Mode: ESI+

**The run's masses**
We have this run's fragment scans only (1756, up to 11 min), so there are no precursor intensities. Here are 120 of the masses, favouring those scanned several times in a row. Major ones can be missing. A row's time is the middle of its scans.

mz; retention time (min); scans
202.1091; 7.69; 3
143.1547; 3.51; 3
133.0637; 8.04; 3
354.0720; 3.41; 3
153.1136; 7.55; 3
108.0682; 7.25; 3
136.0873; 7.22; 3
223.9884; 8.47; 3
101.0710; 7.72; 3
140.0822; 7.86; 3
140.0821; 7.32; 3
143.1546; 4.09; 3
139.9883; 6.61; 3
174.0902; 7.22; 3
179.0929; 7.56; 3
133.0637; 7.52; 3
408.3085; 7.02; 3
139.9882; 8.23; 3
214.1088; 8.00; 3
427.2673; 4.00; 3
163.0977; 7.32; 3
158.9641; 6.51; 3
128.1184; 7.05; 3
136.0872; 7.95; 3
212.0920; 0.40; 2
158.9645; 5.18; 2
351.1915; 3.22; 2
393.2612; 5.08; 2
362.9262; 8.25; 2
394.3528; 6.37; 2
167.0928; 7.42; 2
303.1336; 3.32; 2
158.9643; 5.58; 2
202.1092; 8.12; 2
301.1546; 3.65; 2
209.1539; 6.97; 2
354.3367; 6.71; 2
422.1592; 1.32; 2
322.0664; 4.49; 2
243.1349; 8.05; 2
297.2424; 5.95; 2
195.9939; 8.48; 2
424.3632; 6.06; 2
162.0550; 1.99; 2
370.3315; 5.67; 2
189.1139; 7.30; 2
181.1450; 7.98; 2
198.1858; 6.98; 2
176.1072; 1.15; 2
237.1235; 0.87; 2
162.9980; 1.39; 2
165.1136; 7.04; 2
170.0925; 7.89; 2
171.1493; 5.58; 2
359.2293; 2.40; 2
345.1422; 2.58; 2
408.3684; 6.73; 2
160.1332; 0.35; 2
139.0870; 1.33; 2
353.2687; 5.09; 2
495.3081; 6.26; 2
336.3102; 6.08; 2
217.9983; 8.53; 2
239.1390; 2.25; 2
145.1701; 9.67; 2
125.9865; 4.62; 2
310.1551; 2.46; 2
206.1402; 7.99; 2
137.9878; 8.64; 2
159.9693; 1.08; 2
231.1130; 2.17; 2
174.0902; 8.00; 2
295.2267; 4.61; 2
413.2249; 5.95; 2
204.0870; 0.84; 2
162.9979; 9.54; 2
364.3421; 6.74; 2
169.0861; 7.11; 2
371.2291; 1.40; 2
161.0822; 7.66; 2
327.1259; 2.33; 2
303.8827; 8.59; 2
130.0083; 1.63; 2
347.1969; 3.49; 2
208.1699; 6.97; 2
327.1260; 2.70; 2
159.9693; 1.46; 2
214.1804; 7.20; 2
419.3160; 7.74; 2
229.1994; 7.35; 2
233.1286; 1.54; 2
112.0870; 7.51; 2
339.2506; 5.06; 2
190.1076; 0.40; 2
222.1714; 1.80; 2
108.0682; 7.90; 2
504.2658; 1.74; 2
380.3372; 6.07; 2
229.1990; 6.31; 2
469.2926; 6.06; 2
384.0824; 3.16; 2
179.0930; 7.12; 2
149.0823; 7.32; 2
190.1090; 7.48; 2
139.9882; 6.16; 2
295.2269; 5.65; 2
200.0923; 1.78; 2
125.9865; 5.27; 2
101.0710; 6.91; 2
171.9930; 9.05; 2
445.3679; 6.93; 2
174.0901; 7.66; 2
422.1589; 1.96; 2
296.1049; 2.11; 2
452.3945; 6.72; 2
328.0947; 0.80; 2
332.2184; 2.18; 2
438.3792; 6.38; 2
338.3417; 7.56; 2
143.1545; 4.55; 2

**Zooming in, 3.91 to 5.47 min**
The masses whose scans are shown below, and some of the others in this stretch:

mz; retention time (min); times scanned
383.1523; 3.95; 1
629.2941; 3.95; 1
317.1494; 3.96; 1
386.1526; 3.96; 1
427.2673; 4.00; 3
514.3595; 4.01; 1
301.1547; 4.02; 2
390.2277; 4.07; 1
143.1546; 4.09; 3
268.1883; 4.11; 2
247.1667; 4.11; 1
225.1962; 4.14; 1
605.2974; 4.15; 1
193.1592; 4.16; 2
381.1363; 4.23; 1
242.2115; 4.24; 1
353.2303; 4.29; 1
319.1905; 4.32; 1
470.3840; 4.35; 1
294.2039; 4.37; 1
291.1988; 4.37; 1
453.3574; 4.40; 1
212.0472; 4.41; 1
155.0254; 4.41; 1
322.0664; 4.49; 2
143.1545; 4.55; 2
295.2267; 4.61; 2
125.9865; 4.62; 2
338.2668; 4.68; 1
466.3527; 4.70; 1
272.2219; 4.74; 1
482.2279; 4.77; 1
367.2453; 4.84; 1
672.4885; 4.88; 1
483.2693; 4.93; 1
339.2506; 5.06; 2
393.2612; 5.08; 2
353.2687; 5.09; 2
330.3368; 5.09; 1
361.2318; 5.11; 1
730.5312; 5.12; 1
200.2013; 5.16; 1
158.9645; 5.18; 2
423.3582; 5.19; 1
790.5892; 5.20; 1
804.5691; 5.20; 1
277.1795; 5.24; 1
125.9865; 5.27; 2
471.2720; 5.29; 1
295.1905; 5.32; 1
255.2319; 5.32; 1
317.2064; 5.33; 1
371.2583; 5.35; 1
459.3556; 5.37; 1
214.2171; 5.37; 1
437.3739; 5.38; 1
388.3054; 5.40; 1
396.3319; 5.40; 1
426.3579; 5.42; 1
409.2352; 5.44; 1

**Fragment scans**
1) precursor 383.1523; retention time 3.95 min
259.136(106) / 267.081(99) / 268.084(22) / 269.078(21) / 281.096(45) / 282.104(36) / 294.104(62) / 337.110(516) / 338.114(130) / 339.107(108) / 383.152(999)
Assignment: Ion C22H24ClN2O2+, likely [M+H]+ of C22H23ClN2O2; structure open. Estimated probability 1.00. Class: Benzazepines.
Fragment ions: m/z 383.152 precursor | m/z 337.110 C20H18ClN2O+ loss of C2H6O | m/z 294.104 C19H17ClN+ loss of C3H7NO2 | m/z 282.104 C18H17ClN+ | m/z 267.081 C17H14ClN+• | m/z 259.136 C19H17N+•

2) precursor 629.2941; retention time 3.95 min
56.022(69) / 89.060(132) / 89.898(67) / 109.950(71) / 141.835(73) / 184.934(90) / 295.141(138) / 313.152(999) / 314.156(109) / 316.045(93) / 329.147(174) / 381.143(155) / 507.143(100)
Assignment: Ion C33H42N4NaO7+, likely [M+Na]+ of C33H42N4O7; structure open. A better scan would help confirm this. Estimated probability 0.84.
Fragment ions: m/z 381.143 C19H22N2NaO5+ | m/z 316.045 C15H10NO7+ | m/z 313.152 C16H22N2NaO3+ | m/z 295.141 C16H20N2NaO2+

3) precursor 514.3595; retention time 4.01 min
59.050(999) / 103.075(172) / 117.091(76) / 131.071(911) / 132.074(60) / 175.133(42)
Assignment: Ion C24H52NO10+, likely [M+NH4]+ of C24H48O10; structure open. Estimated probability 0.98.
Fragment ions: m/z 175.133 C9H19O3+ | m/z 131.071 C6H11O3+ | m/z 117.091 C6H13O2+ | m/z 103.075 C5H11O2+ | m/z 59.050 C3H7O+
Ranked candidates for C24H48O10 [M+NH4]+: CC(O)COC(C)COC(C)COC(C)COC(C)COC(C)COC(C)COC(C)C(=O)O (in silico) (0.16) | CC(O)COC(C)COC(C)COC(C)C(=O)OC(C)COC(C)COC(C)COC(C)CO (0.08) | CC(O)COC(C)COC(C)COC(C)COC(C)COC(C)COC(C)COCCC(=O)O (0.04) | other (0.72)

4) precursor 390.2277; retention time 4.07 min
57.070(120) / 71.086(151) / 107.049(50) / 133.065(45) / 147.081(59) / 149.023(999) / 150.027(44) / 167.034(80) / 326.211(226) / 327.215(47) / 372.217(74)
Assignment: Ion formula C22H32NO5+; adduct and structure open. Estimated probability 0.99.
Fragment ions: m/z 372.217 C22H30NO4+ loss of H2O | m/z 326.211 C21H28NO2+ loss of CH2O2 + H2O | m/z 167.034 C8H7O4+ | m/z 149.023 C8H5O3+ | m/z 147.081 C10H11O+ | m/z 133.065 C9H9O+ | m/z 107.049 C7H7O+ | m/z 71.086 C5H11+ | m/z 57.070 C4H9+

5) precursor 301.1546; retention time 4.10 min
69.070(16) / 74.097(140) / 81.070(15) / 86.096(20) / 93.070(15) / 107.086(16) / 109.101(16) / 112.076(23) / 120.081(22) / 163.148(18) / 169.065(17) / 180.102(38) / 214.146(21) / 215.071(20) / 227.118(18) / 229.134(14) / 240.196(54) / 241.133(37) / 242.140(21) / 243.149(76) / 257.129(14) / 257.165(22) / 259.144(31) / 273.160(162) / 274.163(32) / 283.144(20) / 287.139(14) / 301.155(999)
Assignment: Ion formula C17H21N2O3+; adduct and structure open. Estimated probability 0.92.
Fragment ions: m/z 301.155 precursor | m/z 287.139 C16H19N2O3+ loss of CH2 | m/z 283.144 C17H19N2O2+ loss of H2O | m/z 273.160 C16H21N2O2+ loss of CO | m/z 259.144 C15H19N2O2+ loss of C2H2O | m/z 257.165 C16H21N2O+ loss of CO2 | m/z 257.129 C15H17N2O2+ loss of C2H4O | m/z 243.149 C15H19N2O+ loss of C2H2O2 | m/z 241.133 C15H17N2O+ loss of C2H4O2 | m/z 229.134 C14H17N2O+ loss of C3H4O2 | m/z 227.118 C14H15N2O+ loss of C3H6O2 | m/z 215.071 C13H11O3+ loss of C4H10N2 | m/z 214.146 C14H18N2+• | m/z 180.102 C10H14NO2+ | m/z 169.065 C12H9O+ | m/z 120.081 C8H10N+ | m/z 112.076 C6H10NO+ | m/z 109.101 C8H13+ | m/z 107.086 C8H11+ | m/z 93.070 C7H9+ | m/z 86.096 C5H12N+ | m/z 81.070 C6H9+ | m/z 74.097 C4H12N+ | m/z 69.070 C5H9+

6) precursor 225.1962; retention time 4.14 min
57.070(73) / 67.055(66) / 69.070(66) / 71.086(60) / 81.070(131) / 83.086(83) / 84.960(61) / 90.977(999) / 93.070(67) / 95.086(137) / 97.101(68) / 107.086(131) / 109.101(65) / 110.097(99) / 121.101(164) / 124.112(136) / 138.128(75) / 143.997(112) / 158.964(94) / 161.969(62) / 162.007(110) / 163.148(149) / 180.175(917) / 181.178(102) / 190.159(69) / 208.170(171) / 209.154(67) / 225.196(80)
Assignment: Ion formula probably C13H25N2O+. The call may need more than this one scan. Estimated probability 0.84.
Fragment ions: m/z 225.196 precursor | m/z 208.170 C13H22NO+ loss of NH3 | m/z 190.159 C13H20N+ loss of H2O + NH3 | m/z 180.175 C12H22N+ loss of CH3NO | m/z 163.148 C12H19+ loss of CH6N2O | m/z 138.128 C9H16N+ loss of C4H9NO | m/z 124.112 C8H14N+ | m/z 121.101 C9H13+ | m/z 110.097 C7H12N+ | m/z 109.101 C8H13+ | m/z 107.086 C8H11+ | m/z 97.101 C7H13+ | m/z 95.086 C7H11+ | m/z 93.070 C7H9+ | m/z 83.086 C6H11+ | m/z 81.070 C6H9+ | m/z 71.086 C5H11+ | m/z 69.070 C5H9+ | m/z 67.055 C5H7+ | m/z 57.070 C4H9+

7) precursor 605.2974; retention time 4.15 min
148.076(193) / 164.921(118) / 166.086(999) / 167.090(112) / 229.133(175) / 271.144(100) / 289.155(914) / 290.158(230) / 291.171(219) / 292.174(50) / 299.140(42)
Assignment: Ion formula C33H41N4O7+; adduct and structure open. Estimated probability 0.92. Class: Tetrapyrroles and derivatives.
Fragment ions: m/z 299.140 C17H19N2O3+ | m/z 291.171 C16H23N2O3+ | m/z 289.155 C16H21N2O3+ | m/z 271.144 C16H19N2O2+ | m/z 229.133 C14H17N2O+ | m/z 166.086 C9H12NO2+ | m/z 148.076 C9H10NO+

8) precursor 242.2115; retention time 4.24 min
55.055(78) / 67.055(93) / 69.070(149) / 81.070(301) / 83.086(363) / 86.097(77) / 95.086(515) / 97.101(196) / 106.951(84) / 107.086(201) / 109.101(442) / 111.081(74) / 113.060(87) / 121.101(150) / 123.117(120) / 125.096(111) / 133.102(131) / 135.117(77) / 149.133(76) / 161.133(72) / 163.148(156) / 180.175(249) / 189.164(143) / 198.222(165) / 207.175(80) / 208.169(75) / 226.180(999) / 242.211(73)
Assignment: Ion formula C14H28NO2+; adduct and structure open. Estimated probability 1.00.
Fragment ions: m/z 242.211 precursor | m/z 226.180 C13H24NO2+ loss of CH4 | m/z 208.169 C13H22NO+ | m/z 207.175 C14H23O+ loss of H2O + NH3 | m/z 198.222 C13H28N+ loss of CO2 | m/z 189.164 C14H21+ loss of 2 H2O + NH3 | m/z 180.175 C12H22N+ loss of C2H6O2 | m/z 163.148 C12H19+ | m/z 161.133 C12H17+ | m/z 149.133 C11H17+ | m/z 133.102 C10H13+ | m/z 125.096 C8H13O+ | m/z 123.117 C9H15+ | m/z 121.101 C9H13+ | m/z 113.060 C6H9O2+ | m/z 111.081 C7H11O+ | m/z 109.101 C8H13+ | m/z 107.086 C8H11+ | m/z 97.101 C7H13+ | m/z 95.086 C7H11+ | m/z 83.086 C6H11+ | m/z 81.070 C6H9+ | m/z 69.070 C5H9+ | m/z 67.055 C5H7+ | m/z 55.055 C4H7+

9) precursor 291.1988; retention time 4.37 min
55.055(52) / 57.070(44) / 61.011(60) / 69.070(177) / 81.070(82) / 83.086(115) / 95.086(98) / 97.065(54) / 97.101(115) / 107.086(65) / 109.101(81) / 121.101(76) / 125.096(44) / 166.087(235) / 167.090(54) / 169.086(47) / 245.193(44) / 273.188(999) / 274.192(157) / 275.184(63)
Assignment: Ion C15H31O3S+, likely [M+H]+ of C15H30O3S; structure open. Estimated probability 0.78.
Fragment ions: m/z 273.188 C15H29O2S+ loss of H2O | m/z 245.193 C14H29OS+ loss of CH2O2 | m/z 125.096 C8H13O+ | m/z 121.101 C9H13+ | m/z 109.101 C8H13+ | m/z 107.086 C8H11+ | m/z 97.101 C7H13+ | m/z 97.065 C6H9O+ | m/z 95.086 C7H11+ | m/z 83.086 C6H11+ | m/z 81.070 C6H9+ | m/z 69.070 C5H9+ | m/z 61.011 C2H5S+ | m/z 57.070 C4H9+ | m/z 55.055 C4H7+

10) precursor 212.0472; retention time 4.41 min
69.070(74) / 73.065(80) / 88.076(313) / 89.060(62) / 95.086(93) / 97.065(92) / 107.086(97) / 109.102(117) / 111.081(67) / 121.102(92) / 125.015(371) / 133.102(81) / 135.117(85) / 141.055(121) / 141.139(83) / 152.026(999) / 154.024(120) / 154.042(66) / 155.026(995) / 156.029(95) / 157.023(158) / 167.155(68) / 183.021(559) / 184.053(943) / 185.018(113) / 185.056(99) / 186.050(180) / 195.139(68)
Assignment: Ion formula probably C10H11ClNO2+. Estimated probability 0.59.
Fragment ions: m/z 184.053 C9H11ClNO+ loss of CO | m/z 183.021 C9H8ClO2+ loss of CH3N | m/z 155.026 C8H8ClO+ loss of C2H3NO | m/z 154.042 C8H9ClN+ loss of C2H2O2 | m/z 152.026 C8H7ClN+ loss of C2H4O2 | m/z 125.015 C7H6Cl+ loss of C3H5NO2 | m/z 111.081 C7H11O+ | m/z 107.086 C8H11+ | m/z 97.065 C6H9O+ | m/z 95.086 C7H11+ | m/z 73.065 C4H9O+ | m/z 69.070 C5H9+

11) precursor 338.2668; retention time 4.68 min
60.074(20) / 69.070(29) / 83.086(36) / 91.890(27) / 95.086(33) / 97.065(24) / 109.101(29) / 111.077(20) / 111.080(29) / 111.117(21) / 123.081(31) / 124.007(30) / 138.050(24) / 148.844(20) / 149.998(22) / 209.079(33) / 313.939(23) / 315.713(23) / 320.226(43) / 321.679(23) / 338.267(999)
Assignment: Ion formula probably C18H37NNaO3+. Another ion of the same compound would help confirm this.

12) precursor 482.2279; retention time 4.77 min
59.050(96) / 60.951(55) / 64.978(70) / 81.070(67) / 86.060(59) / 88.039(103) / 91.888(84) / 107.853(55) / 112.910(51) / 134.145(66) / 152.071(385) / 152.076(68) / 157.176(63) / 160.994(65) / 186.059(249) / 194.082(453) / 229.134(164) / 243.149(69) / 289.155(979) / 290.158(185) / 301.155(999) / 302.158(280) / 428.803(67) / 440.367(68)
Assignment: Ion C26H32N3O6+, likely [M+H]+ of C26H31N3O6; structure open. Estimated probability 0.86.
Fragment ions: m/z 301.155 C17H21N2O3+ | m/z 289.155 C16H21N2O3+ | m/z 243.149 C15H19N2O+ | m/z 229.134 C14H17N2O+ | m/z 194.082 C10H12NO3+ | m/z 152.071 C8H10NO2+ | m/z 88.039 C3H6NO2+ | m/z 86.060 C4H8NO+ | m/z 81.070 C6H9+ | m/z 59.050 C3H7O+

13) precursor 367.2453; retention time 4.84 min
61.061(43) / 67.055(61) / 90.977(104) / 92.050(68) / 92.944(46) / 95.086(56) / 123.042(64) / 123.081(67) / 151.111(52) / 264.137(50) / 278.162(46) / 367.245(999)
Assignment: Ion formula probably C19H36NaO5+. Another ion of the same compound would help confirm this.

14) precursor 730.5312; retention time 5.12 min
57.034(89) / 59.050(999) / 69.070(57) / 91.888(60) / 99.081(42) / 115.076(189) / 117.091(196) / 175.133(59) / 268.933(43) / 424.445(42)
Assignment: Ion formula probably C36H76NO13+. Estimated probability 0.67.
Fragment ions: m/z 175.133 C9H19O3+ | m/z 117.091 C6H13O2+ | m/z 115.076 C6H11O2+ | m/z 99.081 C6H11O+ | m/z 69.070 C5H9+ | m/z 59.050 C3H7O+ | m/z 57.034 C3H5O+
Ranked candidates for C36H72O13 [M+NH4]+: CC(O)COC(C)COC(C)COC(C)COC(C)COC(C)COC(C)COC(C)COC(C)COC(C)COC(C)COCC1CO1 (in silico) (0.12) | other (0.88)

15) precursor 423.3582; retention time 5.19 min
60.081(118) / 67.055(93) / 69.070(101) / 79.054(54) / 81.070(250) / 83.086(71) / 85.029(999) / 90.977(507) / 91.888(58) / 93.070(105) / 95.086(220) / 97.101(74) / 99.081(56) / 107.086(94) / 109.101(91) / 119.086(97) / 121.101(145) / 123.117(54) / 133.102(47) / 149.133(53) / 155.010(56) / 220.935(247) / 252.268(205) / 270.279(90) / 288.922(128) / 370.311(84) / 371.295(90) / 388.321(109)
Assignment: Ion formula probably C25H47N2O3+. Estimated probability 0.90.
Fragment ions: m/z 388.321 C25H42NO2+ loss of H2O + NH3 | m/z 370.311 C25H40NO+ loss of 2 H2O + NH3 | m/z 270.279 C17H36NO+ | m/z 252.268 C17H34N+ | m/z 149.133 C11H17+ | m/z 133.102 C10H13+ | m/z 123.117 C9H15+ | m/z 121.101 C9H13+ | m/z 119.086 C9H11+ | m/z 109.101 C8H13+ | m/z 107.086 C8H11+ | m/z 99.081 C6H11O+ | m/z 97.101 C7H13+ | m/z 95.086 C7H11+ | m/z 93.070 C7H9+ | m/z 85.029 C4H5O2+ | m/z 83.086 C6H11+ | m/z 81.070 C6H9+ | m/z 79.054 C6H7+ | m/z 69.070 C5H9+ | m/z 67.055 C5H7+ | m/z 60.081 C3H10N+

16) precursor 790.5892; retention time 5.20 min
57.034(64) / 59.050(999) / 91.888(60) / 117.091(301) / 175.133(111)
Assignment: [M+NH4]+ of C39H80O14, probably CC(O)COC(C)COC(C)COC(C)COC(C)COC(C)COC(C)COC(C)COC(C)COC(C)COC(C)COC(C)COC(C)CO. Estimated probability 0.76. Class: Organooxygen compounds.
Fragment ions: m/z 175.133 C9H19O3+ | m/z 117.091 C6H13O2+ | m/z 59.050 C3H7O+ | m/z 57.034 C3H5O+
Ranked candidates for C39H80O14 [M+NH4]+: CC(O)COC(C)COC(C)COC(C)COC(C)COC(C)COC(C)COC(C)COC(C)COC(C)COC(C)COC(C)COC(C)CO (0.76) | other (0.24)

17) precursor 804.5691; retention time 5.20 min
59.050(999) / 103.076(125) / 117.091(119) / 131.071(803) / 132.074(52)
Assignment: Ion formula probably C39H82NO15+. Estimated probability 0.69.
Fragment ions: m/z 131.071 C6H11O3+ | m/z 117.091 C6H13O2+ | m/z 103.076 C5H11O2+ | m/z 59.050 C3H7O+
Ranked candidates for C39H78O15 [M+NH4]+: CC(O)COC(C)COC(C)COC(C)COC(C)COC(C)COC(C)COC(C)COC(C)COC(C)COC(C)COC(C)COC(C)C(=O)O (in silico) (0.11) | CC(O)COC(C)COC(C)COC(C)COC(C)COC(C)COC(C)COC(C)COC(C)COC(C)COC(C)COC(C)COCCC(=O)O (0.06) | other (0.83)

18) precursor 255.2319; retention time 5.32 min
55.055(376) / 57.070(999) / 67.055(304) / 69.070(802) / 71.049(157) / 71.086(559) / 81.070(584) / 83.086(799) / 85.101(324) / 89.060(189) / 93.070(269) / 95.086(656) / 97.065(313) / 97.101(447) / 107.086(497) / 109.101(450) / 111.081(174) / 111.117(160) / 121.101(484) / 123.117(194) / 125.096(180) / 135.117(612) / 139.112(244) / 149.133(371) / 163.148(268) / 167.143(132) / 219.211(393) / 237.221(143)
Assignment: Ion formula C16H31O2+; adduct and structure open. Estimated probability 1.00. Class: Fatty Acyls.
Fragment ions: m/z 237.221 C16H29O+ loss of H2O | m/z 219.211 C16H27+ loss of 2 H2O | m/z 167.143 C11H19O+ loss of C5H12O | m/z 139.112 C9H15O+ | m/z 135.117 C10H15+ | m/z 125.096 C8H13O+ | m/z 123.117 C9H15+ | m/z 121.101 C9H13+ | m/z 111.117 C8H15+ | m/z 111.081 C7H11O+ | m/z 109.101 C8H13+ | m/z 107.086 C8H11+ | m/z 97.101 C7H13+ | m/z 97.065 C6H9O+ | m/z 95.086 C7H11+ | m/z 93.070 C7H9+ | m/z 85.101 C6H13+ | m/z 83.086 C6H11+ | m/z 81.070 C6H9+ | m/z 71.086 C5H11+ | m/z 71.049 C4H7O+ | m/z 69.070 C5H9+ | m/z 67.055 C5H7+ | m/z 57.070 C4H9+ | m/z 55.055 C4H7+

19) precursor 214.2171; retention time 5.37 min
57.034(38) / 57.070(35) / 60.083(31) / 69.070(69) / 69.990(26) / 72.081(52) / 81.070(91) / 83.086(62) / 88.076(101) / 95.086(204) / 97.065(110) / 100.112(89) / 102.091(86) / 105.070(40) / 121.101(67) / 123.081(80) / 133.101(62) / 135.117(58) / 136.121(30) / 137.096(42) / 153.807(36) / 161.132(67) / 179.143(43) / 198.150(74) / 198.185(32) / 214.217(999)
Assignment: Ion formula probably C13H28NO+. A better scan would help confirm this. Estimated probability 0.74.
Fragment ions: m/z 214.217 precursor | m/z 198.185 C12H24NO+ loss of CH4 | m/z 102.091 C5H12NO+ | m/z 100.112 C6H14N+ | m/z 97.065 C6H9O+ | m/z 95.086 C7H11+ | m/z 88.076 C4H10NO+ | m/z 83.086 C6H11+ | m/z 81.070 C6H9+ | m/z 72.081 C4H10N+ | m/z 69.070 C5H9+ | m/z 57.070 C4H9+ | m/z 57.034 C3H5O+
Ranked candidates for C13H27NO [M+H]+: Tridecanamide, CCCCCCCCCCCCC(N)=O (0.12) | other (0.88)

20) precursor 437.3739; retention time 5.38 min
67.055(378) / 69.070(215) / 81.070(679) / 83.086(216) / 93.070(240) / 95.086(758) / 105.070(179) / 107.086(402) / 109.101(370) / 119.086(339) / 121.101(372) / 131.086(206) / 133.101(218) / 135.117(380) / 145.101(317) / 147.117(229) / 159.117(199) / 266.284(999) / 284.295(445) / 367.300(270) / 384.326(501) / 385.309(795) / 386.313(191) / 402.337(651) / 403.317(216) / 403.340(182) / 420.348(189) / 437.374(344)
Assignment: Ion formula probably C26H49N2O3+. Estimated probability 0.70.
Fragment ions: m/z 437.374 precursor | m/z 420.348 C26H46NO3+ loss of NH3 | m/z 402.337 C26H44NO2+ loss of H2O + NH3 | m/z 384.326 C26H42NO+ loss of 2 H2O + NH3 | m/z 284.295 C18H38NO+ | m/z 266.284 C18H36N+ | m/z 159.117 C12H15+ | m/z 147.117 C11H15+ | m/z 145.101 C11H13+ | m/z 135.117 C10H15+ | m/z 133.101 C10H13+ | m/z 131.086 C10H11+ | m/z 121.101 C9H13+ | m/z 119.086 C9H11+ | m/z 109.101 C8H13+ | m/z 107.086 C8H11+ | m/z 105.070 C8H9+ | m/z 95.086 C7H11+ | m/z 93.070 C7H9+ | m/z 83.086 C6H11+ | m/z 81.070 C6H9+ | m/z 69.070 C5H9+ | m/z 67.055 C5H7+

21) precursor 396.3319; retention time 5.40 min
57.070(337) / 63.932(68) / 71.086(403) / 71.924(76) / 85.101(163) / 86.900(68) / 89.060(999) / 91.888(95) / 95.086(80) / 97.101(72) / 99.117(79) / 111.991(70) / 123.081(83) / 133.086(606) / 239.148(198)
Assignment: Ion C20H46NO6+, likely [M+NH4]+ of C20H42O6; structure open. Estimated probability 0.94. Class: Organooxygen compounds.
Fragment ions: m/z 239.148 C10H23O6+ | m/z 133.086 C6H13O3+ | m/z 123.081 C8H11O+ | m/z 99.117 C7H15+ | m/z 97.101 C7H13+ | m/z 95.086 C7H11+ | m/z 89.060 C4H9O2+ | m/z 85.101 C6H13+ | m/z 71.086 C5H11+ | m/z 57.070 C4H9+
Ranked candidates for C20H42O6 [M+NH4]+: 2-[2-[2-[2-(2-decoxyethoxy)ethoxy]ethoxy]ethoxy]ethanol, CCCCCCCCCCOCCOCCOCCOCCOCCO (0.52) | CCCCC(C)CCCCOCCOCCOCCOCCOCCO (0.06) | CCCCCCC(C)CCOCCOCCOCCOCCOCCO (0.05) | CC(C)CCCCCCCOCCOCCOCCOCCOCCO (0.04) | CCCCCC(C)CCCOCCOCCOCCOCCOCCO (0.04) | other (0.29)

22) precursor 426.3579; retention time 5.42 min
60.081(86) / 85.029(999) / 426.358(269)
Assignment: Ion formula C25H48NO4+; adduct and structure open. Estimated probability 1.00. Class: Fatty Acyls.
Fragment ions: m/z 426.358 precursor | m/z 85.029 C4H5O2+ | m/z 60.081 C3H10N+

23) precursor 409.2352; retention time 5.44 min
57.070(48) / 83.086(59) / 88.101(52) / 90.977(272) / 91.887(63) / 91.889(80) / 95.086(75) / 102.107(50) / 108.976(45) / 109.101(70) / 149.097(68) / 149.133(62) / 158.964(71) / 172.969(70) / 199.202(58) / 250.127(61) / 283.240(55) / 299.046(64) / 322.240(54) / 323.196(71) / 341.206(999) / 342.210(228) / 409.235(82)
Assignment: Ion formula probably C24H34NaO4+. Another ion of the same compound would help confirm this.

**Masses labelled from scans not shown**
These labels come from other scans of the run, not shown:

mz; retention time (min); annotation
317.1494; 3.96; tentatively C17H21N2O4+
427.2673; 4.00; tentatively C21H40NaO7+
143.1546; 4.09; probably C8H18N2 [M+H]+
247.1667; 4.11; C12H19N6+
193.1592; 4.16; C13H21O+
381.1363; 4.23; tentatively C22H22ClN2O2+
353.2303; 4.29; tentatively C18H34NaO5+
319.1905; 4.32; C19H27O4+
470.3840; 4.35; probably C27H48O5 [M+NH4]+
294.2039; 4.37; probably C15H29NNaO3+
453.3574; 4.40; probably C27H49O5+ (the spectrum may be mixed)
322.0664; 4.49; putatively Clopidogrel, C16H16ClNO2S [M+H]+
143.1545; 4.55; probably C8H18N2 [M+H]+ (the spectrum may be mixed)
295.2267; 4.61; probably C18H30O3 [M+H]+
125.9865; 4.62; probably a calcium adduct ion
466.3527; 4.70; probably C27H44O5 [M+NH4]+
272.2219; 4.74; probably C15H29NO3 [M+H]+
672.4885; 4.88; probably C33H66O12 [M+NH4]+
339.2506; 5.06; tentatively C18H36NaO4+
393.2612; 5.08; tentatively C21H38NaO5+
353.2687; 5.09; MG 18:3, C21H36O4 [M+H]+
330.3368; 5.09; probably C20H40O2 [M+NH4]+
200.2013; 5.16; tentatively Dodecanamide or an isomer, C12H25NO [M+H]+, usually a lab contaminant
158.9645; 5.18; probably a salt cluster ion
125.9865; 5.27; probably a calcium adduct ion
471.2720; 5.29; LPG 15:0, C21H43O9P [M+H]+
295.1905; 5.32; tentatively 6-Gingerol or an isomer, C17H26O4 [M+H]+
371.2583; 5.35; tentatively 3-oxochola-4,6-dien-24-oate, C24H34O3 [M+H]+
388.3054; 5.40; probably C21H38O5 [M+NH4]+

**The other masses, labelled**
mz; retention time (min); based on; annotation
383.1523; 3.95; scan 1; probably C22H23ClN2O2 [M+H]+
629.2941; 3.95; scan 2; probably C33H42N4O7 [M+Na]+
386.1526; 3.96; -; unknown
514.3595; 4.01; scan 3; probably C24H48O10 [M+NH4]+
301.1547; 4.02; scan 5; C17H21N2O3+
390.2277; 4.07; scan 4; C22H32NO5+
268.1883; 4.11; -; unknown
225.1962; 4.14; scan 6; tentatively C13H25N2O+
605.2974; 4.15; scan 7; C33H41N4O7+
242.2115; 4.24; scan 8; C14H28NO2+
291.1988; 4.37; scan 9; probably C15H30O3S [M+H]+
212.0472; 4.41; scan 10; tentatively C10H11ClNO2+
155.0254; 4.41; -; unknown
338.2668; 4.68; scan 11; tentatively C18H37NNaO3+
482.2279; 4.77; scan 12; probably C26H31N3O6 [M+H]+
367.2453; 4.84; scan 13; tentatively C19H36NaO5+
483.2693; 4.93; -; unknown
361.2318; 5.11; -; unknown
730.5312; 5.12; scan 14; tentatively C36H76NO13+
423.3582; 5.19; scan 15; tentatively C25H47N2O3+
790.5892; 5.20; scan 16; likely CC(O)COC(C)COC(C)COC(C)COC(C)COC(C)COC(C)COC(C)COC(C)COC(C)COC(C)COC(C)COC(C)CO, C39H80O14 [M+NH4]+, usually a lab contaminant
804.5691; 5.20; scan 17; tentatively C39H82NO15+
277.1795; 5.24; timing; probably [M+H-H2O]+ of the molecule that gives 295.1905 (tentatively 6-Gingerol or an isomer)
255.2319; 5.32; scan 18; C16H31O2+
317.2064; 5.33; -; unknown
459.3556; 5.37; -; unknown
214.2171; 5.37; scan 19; tentatively C13H28NO+
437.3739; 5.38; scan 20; tentatively C26H49N2O3+
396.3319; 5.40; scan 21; probably C20H42O6 [M+NH4]+
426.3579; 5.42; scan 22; C25H48NO4+
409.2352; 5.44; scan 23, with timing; tentatively C24H34NaO4+, though it may just be [M+K]+ of the molecule that gives 388.3054 (C21H38O5)

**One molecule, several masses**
- At 5.32 min, 2 masses probably come from one molecule, tentatively 6-Gingerol or an isomer (C17H26O4): 295.1905 [M+H]+ and 277.1795 [M+H-H2O]+.